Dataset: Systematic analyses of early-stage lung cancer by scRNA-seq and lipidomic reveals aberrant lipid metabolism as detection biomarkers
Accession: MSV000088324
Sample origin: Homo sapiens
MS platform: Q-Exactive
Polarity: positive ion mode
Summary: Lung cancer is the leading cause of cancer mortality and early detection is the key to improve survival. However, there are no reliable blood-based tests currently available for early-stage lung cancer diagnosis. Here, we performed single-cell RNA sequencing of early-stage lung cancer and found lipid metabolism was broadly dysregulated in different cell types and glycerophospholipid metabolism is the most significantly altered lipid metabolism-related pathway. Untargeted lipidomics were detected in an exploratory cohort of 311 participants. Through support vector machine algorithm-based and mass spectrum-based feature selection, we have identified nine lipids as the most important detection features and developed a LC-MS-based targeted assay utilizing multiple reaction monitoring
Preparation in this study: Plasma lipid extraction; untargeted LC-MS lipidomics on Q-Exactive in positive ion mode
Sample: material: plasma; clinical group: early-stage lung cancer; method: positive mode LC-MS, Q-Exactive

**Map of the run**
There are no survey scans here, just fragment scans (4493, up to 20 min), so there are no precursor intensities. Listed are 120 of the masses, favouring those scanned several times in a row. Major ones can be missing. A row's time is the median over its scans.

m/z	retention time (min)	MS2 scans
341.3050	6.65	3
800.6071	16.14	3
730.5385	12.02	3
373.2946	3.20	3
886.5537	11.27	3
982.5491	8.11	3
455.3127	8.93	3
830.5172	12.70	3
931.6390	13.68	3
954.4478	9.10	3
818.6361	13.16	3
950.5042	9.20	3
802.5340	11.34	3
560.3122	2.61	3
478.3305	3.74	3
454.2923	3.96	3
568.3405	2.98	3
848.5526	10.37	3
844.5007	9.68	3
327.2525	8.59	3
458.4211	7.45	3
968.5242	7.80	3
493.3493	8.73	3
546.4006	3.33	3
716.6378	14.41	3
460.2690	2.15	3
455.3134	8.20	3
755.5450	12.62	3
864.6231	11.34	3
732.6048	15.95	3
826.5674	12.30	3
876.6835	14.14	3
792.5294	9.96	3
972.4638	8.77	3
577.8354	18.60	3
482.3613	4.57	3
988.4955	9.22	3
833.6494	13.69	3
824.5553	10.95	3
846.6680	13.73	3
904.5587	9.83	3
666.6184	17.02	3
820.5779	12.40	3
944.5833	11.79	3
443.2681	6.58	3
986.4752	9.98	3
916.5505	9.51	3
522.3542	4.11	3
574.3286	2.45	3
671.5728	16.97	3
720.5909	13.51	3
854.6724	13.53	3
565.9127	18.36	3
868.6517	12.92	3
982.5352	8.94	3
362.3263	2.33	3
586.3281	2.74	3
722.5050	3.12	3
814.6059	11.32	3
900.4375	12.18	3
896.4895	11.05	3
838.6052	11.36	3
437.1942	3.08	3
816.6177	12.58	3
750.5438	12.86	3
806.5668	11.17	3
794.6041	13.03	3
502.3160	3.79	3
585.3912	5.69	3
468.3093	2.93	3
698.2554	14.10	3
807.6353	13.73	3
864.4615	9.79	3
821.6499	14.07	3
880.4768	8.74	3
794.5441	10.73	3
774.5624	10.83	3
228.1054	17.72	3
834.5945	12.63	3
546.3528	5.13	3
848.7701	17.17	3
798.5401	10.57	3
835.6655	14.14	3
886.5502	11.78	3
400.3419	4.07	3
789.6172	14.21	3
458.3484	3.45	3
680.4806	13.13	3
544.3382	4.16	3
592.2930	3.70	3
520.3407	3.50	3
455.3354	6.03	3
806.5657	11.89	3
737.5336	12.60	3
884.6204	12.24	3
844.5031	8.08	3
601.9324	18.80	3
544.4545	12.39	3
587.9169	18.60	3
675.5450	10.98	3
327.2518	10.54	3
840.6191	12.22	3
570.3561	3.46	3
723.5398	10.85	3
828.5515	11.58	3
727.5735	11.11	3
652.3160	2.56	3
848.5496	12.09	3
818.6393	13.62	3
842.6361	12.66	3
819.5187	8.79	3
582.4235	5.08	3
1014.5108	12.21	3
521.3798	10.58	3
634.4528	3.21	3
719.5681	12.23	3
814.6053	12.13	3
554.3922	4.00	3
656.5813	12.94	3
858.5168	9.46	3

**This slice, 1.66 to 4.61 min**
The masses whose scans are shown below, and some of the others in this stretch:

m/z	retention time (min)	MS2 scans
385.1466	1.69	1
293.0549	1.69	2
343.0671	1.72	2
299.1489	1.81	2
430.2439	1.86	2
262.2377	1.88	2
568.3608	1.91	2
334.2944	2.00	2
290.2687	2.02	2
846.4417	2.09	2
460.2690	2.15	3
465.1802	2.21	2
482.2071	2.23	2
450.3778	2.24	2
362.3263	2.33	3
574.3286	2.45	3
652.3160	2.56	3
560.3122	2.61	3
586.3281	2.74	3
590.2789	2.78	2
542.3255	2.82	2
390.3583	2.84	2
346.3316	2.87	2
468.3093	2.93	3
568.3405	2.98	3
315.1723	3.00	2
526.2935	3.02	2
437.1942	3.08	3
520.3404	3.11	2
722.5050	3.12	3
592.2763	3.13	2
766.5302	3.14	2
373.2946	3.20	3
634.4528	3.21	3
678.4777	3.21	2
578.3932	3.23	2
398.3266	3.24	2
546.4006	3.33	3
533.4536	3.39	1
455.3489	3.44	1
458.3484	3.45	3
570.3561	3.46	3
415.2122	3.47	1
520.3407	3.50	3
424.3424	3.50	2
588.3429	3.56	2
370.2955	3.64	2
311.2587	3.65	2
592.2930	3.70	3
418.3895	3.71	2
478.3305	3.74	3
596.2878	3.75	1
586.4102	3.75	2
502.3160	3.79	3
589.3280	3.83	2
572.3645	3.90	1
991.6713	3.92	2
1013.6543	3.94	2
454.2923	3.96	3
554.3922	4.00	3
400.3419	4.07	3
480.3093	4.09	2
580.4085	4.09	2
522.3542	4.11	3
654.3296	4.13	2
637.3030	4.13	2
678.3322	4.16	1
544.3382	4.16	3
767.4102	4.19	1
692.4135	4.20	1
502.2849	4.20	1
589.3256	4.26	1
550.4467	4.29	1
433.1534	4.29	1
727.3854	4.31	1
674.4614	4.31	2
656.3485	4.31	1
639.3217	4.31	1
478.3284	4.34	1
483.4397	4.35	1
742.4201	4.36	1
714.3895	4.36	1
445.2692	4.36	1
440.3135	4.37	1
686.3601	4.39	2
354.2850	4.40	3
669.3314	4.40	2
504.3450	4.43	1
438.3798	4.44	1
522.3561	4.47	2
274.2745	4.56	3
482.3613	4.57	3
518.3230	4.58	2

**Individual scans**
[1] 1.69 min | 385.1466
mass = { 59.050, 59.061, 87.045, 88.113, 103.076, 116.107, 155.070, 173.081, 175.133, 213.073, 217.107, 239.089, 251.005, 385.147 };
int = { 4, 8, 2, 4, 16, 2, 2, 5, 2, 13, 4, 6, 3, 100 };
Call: Likely formula C16H26O9 ([M+Na]+, ion C16H26NaO9+). (p = 0.96). Class: Carboxylic acids and derivatives.
Candidates for C16H26O9 [M+Na]+, with the chance of each:
- O=C(O)CCCCC(=O)OCCOC(=O)CCCCC(=O)OCCO (in silico) (0.10)
- not listed (0.90)

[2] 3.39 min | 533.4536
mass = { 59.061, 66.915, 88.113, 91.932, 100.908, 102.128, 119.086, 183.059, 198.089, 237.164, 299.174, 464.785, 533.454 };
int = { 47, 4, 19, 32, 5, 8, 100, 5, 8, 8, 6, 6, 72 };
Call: Likely formula C32H62O4 ([M+Na]+, ion C32H62NaO4+). (p = 0.91) Class: Fatty Acyls. This ion alone may not settle the call.

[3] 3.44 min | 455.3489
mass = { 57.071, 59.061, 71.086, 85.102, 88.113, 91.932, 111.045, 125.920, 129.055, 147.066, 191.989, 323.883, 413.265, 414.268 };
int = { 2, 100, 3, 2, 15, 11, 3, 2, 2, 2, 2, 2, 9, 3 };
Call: Ion formula C25H47N2O5+; adduct and structure open. This ion alone may not settle the call. (p = 0.95)

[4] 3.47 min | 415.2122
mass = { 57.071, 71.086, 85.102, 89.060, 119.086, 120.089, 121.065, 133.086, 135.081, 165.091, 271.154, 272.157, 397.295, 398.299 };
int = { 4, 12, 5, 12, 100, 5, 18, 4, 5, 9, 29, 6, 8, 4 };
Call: Ion formula probably C24H31O6+. (p = 0.78).
Candidates for C24H30O6 [M+H]+, with the chance of each:
- Austinoneol, C=C1C2(C)CC3=C(C)C4(C=CC(=O)OC4(C)C)CCC3(C)C1(C(=O)OC)C(=O)C2O (0.14)
- Dimethyldibenzylidene sorbitol, Cc1ccc(C2OC3COC(c4ccc(C)c(C)c4)OC3C(C(O)CO)O2)cc1C (0.04)
- not listed (0.82)

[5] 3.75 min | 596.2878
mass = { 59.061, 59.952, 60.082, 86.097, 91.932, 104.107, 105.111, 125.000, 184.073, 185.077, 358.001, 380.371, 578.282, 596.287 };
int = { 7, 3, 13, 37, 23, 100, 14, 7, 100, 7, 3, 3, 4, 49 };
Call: Low-mass fragments fit 104.107 C5H14NO+, 86.097 C5H12N+, 60.082 C3H10N+, 59.061 C2H7N2+. Often a marker: 104.107 (choline); isomers are possible.

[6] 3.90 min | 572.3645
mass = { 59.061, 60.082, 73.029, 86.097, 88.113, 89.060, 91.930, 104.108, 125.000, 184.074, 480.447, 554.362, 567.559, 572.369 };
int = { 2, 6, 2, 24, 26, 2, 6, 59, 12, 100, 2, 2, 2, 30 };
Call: Ion formula C30H55NO7P+; adduct and structure open. (p = 0.99) Class: Glycerophospholipids.

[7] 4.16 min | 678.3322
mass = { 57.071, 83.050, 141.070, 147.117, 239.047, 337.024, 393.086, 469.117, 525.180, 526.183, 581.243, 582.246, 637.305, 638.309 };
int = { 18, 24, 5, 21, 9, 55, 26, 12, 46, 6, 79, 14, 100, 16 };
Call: Ion formula probably C35H54NO8P2+. This ion alone may not settle the call. (p = 0.71)

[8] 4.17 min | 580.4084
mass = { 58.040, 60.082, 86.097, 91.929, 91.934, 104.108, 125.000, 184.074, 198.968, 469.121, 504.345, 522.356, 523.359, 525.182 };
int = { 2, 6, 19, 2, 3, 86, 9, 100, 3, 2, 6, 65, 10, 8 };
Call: Ion formula probably C28H59N3O7P+. (p = 0.74) Class: Glycerophospholipids.

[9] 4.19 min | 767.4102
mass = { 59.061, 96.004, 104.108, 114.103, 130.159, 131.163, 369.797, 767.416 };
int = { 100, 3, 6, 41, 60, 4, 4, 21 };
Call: Ion formula probably C42H64KO10+. This ion alone may not settle the call. Much of the strong signal is not assigned to this ion.

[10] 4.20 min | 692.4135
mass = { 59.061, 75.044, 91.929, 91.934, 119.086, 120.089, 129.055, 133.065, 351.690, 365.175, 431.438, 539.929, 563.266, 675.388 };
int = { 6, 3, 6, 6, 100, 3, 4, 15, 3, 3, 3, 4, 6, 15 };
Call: Tentative formulas, best first: C36H58N3O10+ 0.10. Neutral losses: NH3 to 675.388. Low-mass fragments fit 59.061 C2H7N2+.

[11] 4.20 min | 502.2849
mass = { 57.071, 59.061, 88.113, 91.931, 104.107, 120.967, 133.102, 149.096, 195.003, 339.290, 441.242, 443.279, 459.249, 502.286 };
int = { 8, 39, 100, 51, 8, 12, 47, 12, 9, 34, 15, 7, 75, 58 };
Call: Low-mass fragments fit 104.107 C5H14NO+, 88.113 C5H14N+, 59.061 C2H7N2+, 57.071 C4H9+.

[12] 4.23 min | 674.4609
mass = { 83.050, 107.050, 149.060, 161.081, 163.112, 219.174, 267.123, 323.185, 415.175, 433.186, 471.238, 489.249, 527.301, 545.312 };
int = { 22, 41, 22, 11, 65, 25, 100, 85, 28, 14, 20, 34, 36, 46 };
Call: [M+NH4]+ of C39H60O8, probably CC(C)(C)c1cc(CCC(=O)OCC(CO)(CO)COC(=O)CCc2cc(C(C)(C)C)c(O)c(C(C)(C)C)c2)cc(C(C)(C)C)c1O. (p = 0.76). Class: Benzene and substituted derivatives.
Candidates for C39H60O8 [M+NH4]+, with the chance of each:
- CC(C)(C)c1cc(CCC(=O)OCC(CO)(CO)COC(=O)CCc2cc(C(C)(C)C)c(O)c(C(C)(C)C)c2)cc(C(C)(C)C)c1O (0.76)
- not listed (0.24)

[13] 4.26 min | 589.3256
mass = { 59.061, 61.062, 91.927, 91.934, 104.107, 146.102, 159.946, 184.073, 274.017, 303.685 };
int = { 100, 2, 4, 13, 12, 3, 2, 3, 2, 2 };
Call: Low-mass fragments fit 104.107 C5H14NO+, 59.061 C2H7N2+.

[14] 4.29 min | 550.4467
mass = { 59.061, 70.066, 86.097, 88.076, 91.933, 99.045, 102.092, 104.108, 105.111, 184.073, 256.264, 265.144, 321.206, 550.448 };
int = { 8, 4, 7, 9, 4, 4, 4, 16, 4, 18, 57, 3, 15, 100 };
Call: Low-mass fragments fit 104.108 C5H14NO+, 88.076 C4H10NO+, 86.097 C5H12N+, 70.066 C4H8N+, 59.061 C2H7N2+. Often a marker: 104.108 (choline); isomers are possible.

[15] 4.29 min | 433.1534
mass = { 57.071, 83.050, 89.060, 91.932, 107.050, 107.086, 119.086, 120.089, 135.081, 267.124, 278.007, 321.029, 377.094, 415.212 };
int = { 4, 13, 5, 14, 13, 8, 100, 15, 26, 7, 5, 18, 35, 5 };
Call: Tentative formulas, best first: C28H21N2O3+ 0.09. Neutral losses: C4H8 to 377.094. Low-mass fragments fit 107.086 C8H11+.

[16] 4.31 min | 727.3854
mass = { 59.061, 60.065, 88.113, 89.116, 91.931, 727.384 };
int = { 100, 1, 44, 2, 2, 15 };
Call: Ion formula probably C36H61N2O9P2+. This ion alone may not settle the call. (p = 0.75)

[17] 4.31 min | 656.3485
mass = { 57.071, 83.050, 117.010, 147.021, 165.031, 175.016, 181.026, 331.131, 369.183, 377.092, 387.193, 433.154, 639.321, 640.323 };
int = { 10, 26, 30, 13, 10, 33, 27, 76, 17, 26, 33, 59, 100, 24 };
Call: Tentative formulas, best first: C42H46N3O4+ 0.18; C35H50N3O9+ 0.09. Neutral losses: NH3 to 639.321. Low-mass fragments fit 57.071 C4H9+.

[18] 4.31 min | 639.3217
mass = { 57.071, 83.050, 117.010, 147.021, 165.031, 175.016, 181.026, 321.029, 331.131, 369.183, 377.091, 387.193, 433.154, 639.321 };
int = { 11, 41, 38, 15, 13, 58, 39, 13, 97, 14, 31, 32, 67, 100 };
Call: Low-mass fragments fit 57.071 C4H9+.

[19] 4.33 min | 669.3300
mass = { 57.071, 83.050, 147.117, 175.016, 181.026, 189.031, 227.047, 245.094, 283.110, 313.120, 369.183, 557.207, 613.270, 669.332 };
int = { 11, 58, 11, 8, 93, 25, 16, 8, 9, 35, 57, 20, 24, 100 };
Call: Likely formula C34H54O9P2 ([M+H]+, ion C34H55O9P2+). (p = 0.85).
Candidates for C34H54O9P2 [M+H]+, with the chance of each:
- COP(=O)(OCC1(CO)COP(=O)(Oc2ccc(C(C)(C)C)cc2C(C)(C)C)OC1)Oc1ccc(C(C)(C)C)cc1C(C)(C)C (in silico) (0.19)
- not listed (0.81)

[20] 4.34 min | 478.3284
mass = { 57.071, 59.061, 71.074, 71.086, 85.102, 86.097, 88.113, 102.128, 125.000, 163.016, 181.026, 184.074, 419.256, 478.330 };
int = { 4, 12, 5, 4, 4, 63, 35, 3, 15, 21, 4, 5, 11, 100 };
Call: Likely the lipid LPC 16:0 (C24H50NO7P, [M+H-H2O]+). (p = 0.79)

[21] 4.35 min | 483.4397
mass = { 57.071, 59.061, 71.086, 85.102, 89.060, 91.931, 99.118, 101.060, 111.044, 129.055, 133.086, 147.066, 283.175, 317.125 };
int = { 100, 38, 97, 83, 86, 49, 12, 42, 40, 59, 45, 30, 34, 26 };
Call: Ion formula probably C30H59O4+. (p = 0.57).
Candidates for C30H58O4 [M+H]+, with the chance of each:
- didodecyl hexanedioate, CCCCCCCCCCCCOC(=O)CCCCC(=O)OCCCCCCCCCCCC (0.05)
- bis(10-methylundecyl) hexanedioate, CC(C)CCCCCCCCCOC(=O)CCCCC(=O)OCCCCCCCCCC(C)C (0.05)
- not listed (0.90)

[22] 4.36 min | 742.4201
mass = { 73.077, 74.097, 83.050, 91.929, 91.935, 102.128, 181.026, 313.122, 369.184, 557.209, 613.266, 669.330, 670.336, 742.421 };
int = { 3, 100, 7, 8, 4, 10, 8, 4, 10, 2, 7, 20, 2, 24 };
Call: Low-mass fragments fit 102.128 C6H16N+, 74.097 C4H12N+.

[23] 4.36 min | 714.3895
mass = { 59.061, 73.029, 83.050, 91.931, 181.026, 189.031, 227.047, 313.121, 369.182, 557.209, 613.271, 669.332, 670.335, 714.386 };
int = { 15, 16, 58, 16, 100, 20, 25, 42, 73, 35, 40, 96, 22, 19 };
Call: Neutral losses: C2H7N to 669.332. Low-mass fragments fit 73.029 C3H5O2+, 59.061 C2H7N2+.

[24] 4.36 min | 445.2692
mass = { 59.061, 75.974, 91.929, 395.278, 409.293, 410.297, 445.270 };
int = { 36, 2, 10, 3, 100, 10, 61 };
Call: Neutral losses: HCl to 409.293. Low-mass fragments fit 59.061 C2H7N2+.

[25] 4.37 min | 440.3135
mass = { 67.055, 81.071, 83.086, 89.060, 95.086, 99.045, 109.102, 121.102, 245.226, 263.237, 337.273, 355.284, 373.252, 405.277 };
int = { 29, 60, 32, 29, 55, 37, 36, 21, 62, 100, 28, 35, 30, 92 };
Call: Tentative formulas, best first: C28H42NO3+ 0.30; C21H47NO6P+ 0.19. Neutral losses: H2O + NH3 to 405.277. Low-mass fragments fit 95.086 C7H11+, 89.060 C4H9O2+, 83.086 C6H11+, 81.071 C6H9+, 67.055 C5H7+. Often a marker: 89.060 (polyethylene glycol unit); isomers are possible.

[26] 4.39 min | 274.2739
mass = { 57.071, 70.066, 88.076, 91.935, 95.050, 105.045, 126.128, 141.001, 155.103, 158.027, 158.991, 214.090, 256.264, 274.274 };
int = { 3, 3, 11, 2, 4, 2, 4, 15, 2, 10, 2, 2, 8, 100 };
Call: Ion formula C16H36NO2+; adduct and structure open.

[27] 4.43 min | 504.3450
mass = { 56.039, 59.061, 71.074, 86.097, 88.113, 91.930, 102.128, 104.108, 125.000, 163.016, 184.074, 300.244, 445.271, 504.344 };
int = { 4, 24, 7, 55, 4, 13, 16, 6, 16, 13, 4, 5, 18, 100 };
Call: Ion formula probably C26H51NO6P+. (p = 0.82) Class: Glycerophospholipids. This scan alone may not settle the call.

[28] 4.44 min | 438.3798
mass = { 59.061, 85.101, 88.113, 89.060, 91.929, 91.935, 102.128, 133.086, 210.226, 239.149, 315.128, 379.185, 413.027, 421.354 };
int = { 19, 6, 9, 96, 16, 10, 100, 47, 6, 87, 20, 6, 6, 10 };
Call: Ion formula probably C23H52NO6+. (p = 0.76) Class: Organooxygen compounds.

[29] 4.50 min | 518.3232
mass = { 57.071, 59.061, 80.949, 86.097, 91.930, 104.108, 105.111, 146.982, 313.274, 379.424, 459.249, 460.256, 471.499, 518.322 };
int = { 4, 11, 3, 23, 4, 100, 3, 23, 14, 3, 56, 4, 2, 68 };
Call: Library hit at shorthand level: LPC 16:0 | C24H50NO7P | [M+Na]+. Belongs to lysophosphatidylcholine.

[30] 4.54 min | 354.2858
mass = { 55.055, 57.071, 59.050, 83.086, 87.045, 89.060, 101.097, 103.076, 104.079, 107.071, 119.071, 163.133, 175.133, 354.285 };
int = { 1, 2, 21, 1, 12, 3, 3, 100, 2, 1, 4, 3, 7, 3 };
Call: Likely formula C17H36O6 ([M+NH4]+, ion C17H40NO6+). (p = 0.95). Class: Organooxygen compounds.
Candidates for C17H36O6 [M+NH4]+, with the chance of each:
- CCCCOCCOCCOCOCCOCCOCCCC (0.42)
- not listed (0.58)

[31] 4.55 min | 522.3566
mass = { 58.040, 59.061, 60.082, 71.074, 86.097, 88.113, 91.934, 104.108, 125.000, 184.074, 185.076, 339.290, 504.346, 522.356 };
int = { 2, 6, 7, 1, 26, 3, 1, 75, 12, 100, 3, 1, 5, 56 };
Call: Level 3: LPC 18:1 | C26H52NO7P | [M+H]+.

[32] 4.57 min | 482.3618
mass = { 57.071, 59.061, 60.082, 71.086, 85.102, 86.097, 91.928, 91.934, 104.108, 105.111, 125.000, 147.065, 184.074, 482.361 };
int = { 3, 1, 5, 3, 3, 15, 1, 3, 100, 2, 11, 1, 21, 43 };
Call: LPC O-16:0, C24H52NO6P, [M+H]+ (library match). The spectrum gives chain length, not branching or attachment site. Belongs to ether lysophosphatidylcholine.

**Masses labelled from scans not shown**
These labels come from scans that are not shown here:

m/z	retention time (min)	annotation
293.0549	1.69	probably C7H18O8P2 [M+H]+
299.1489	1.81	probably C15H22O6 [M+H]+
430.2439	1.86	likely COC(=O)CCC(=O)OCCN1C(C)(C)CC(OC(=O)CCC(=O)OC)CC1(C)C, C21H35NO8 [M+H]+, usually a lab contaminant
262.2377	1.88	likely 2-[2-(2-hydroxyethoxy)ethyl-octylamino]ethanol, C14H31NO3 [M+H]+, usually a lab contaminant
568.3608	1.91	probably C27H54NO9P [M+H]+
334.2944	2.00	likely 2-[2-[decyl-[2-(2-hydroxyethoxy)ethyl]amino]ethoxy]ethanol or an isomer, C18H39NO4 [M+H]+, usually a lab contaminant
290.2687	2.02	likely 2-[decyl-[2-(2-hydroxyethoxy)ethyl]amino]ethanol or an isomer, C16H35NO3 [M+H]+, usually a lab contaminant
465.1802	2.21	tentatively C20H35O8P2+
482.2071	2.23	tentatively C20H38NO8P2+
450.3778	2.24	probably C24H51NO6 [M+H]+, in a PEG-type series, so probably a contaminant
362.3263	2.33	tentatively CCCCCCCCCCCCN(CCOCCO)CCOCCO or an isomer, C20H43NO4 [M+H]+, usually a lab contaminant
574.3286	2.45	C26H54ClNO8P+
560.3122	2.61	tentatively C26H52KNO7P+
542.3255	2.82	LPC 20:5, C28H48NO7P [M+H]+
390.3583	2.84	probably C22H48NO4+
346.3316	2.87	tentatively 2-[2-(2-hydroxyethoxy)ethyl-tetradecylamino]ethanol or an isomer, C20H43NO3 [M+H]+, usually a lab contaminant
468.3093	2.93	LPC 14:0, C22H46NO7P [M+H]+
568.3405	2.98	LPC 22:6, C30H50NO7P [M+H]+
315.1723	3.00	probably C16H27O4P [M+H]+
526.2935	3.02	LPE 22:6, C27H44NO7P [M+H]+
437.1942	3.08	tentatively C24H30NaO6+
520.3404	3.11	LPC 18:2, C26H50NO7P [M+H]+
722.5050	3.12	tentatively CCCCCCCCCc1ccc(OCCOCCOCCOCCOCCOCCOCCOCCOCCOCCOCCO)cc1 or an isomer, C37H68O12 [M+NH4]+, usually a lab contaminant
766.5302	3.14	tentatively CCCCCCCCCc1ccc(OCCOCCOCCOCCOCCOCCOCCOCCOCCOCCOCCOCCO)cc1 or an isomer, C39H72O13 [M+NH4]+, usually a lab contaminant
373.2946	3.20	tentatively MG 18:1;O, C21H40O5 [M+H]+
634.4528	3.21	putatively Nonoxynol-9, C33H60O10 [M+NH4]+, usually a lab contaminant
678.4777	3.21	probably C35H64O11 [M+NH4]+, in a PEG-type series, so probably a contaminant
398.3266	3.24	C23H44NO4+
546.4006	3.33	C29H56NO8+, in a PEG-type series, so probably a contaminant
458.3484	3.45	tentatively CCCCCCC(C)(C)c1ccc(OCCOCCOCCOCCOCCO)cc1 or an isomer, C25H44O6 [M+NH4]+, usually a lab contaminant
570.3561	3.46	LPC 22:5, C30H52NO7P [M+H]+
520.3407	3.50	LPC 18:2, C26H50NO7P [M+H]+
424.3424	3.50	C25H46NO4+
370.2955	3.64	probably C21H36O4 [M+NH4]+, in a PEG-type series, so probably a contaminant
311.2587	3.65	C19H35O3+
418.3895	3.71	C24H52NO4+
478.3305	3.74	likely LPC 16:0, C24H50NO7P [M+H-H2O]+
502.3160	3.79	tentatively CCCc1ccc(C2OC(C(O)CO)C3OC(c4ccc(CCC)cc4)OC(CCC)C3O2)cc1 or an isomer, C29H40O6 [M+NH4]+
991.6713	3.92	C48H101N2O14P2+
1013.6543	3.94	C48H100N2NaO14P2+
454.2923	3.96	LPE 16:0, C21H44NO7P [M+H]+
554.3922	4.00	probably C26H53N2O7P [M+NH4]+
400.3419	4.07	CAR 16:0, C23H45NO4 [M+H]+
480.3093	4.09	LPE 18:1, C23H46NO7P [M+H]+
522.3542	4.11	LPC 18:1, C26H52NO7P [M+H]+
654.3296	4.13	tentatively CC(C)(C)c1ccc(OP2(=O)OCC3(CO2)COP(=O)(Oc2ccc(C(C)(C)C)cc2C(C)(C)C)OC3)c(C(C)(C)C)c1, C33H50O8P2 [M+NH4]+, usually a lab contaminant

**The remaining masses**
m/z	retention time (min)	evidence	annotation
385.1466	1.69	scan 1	probably C16H26O9 [M+Na]+
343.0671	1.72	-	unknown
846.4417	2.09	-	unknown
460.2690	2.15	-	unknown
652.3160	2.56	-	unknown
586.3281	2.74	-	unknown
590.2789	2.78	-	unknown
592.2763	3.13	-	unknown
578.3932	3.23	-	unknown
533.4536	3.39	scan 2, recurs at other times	probably C32H62O4 [M+Na]+ (perhaps background, or a peak's tail)
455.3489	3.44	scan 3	probably C25H47N2O5+
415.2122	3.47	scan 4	tentatively C24H31O6+
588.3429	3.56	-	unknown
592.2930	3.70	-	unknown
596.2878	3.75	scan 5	unknown
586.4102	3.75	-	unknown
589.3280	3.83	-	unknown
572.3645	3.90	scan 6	C30H55NO7P+
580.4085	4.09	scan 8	tentatively C28H59N3O7P+
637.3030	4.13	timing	probably [M+H]+ of the molecule that gives 654.3296 (C33H50O8P2), usually a lab contaminant
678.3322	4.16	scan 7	tentatively C35H54NO8P2+
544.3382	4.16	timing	probably [M+Na]+ of the molecule that gives 522.3542 (LPC 18:1)
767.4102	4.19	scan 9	tentatively C42H64KO10+ (the spectrum may be mixed)
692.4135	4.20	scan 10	unknown
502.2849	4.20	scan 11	unknown
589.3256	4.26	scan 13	unknown
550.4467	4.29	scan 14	unknown
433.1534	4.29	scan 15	unknown
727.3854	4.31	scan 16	tentatively C36H61N2O9P2+
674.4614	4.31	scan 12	likely CC(C)(C)c1cc(CCC(=O)OCC(CO)(CO)COC(=O)CCc2cc(C(C)(C)C)c(O)c(C(C)(C)C)c2)cc(C(C)(C)C)c1O, C39H60O8 [M+NH4]+, usually a lab contaminant
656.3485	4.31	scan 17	unknown
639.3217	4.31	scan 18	unknown
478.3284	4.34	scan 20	likely LPC 16:0, C24H50NO7P [M+H-H2O]+
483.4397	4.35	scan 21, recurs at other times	tentatively C30H59O4+ (perhaps background, or a peak's tail)
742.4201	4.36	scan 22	unknown
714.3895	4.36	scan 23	unknown
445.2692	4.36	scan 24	unknown
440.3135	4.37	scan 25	unknown
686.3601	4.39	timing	probably [M+NH4]+ of the molecule that gives 669.3314 (C34H54O9P2)
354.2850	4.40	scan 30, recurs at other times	probably C17H36O6 [M+NH4]+ (perhaps background, or a peak's tail)
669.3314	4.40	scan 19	probably C34H54O9P2 [M+H]+
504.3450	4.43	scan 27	tentatively C26H51NO6P+
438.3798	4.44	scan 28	tentatively C23H52NO6+
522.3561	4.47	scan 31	LPC 18:1, C26H52NO7P [M+H]+
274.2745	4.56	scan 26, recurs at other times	probably C16H36NO2+ (perhaps background, or a peak's tail)
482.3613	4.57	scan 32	putatively LPC O-16:0, C24H52NO6P [M+H]+
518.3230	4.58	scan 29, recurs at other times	putatively LPC 16:0, C24H50NO7P [M+Na]+ (perhaps background, or a peak's tail)

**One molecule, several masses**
- At 4.11 min, 2 masses probably come from one molecule, LPC 18:1 (C26H52NO7P): 522.3542 [M+H]+ and 544.3382 [M+Na]+.
- At 4.13 min, 2 masses probably come from one molecule, tentatively CC(C)(C)c1ccc(OP2(=O)OCC3(CO2)COP(=O)(Oc2ccc(C(C)(C)C)cc2C(C)(C)C)OC3)c(C(C)(C)C)c1 (C33H50O8P2), usually a lab contaminant: 654.3296 [M+NH4]+ and 637.3030 [M+H]+.
- At 4.40 min, 2 masses probably come from one molecule, C34H54O9P2: 669.3314 [M+H]+ and 686.3601 [M+NH4]+.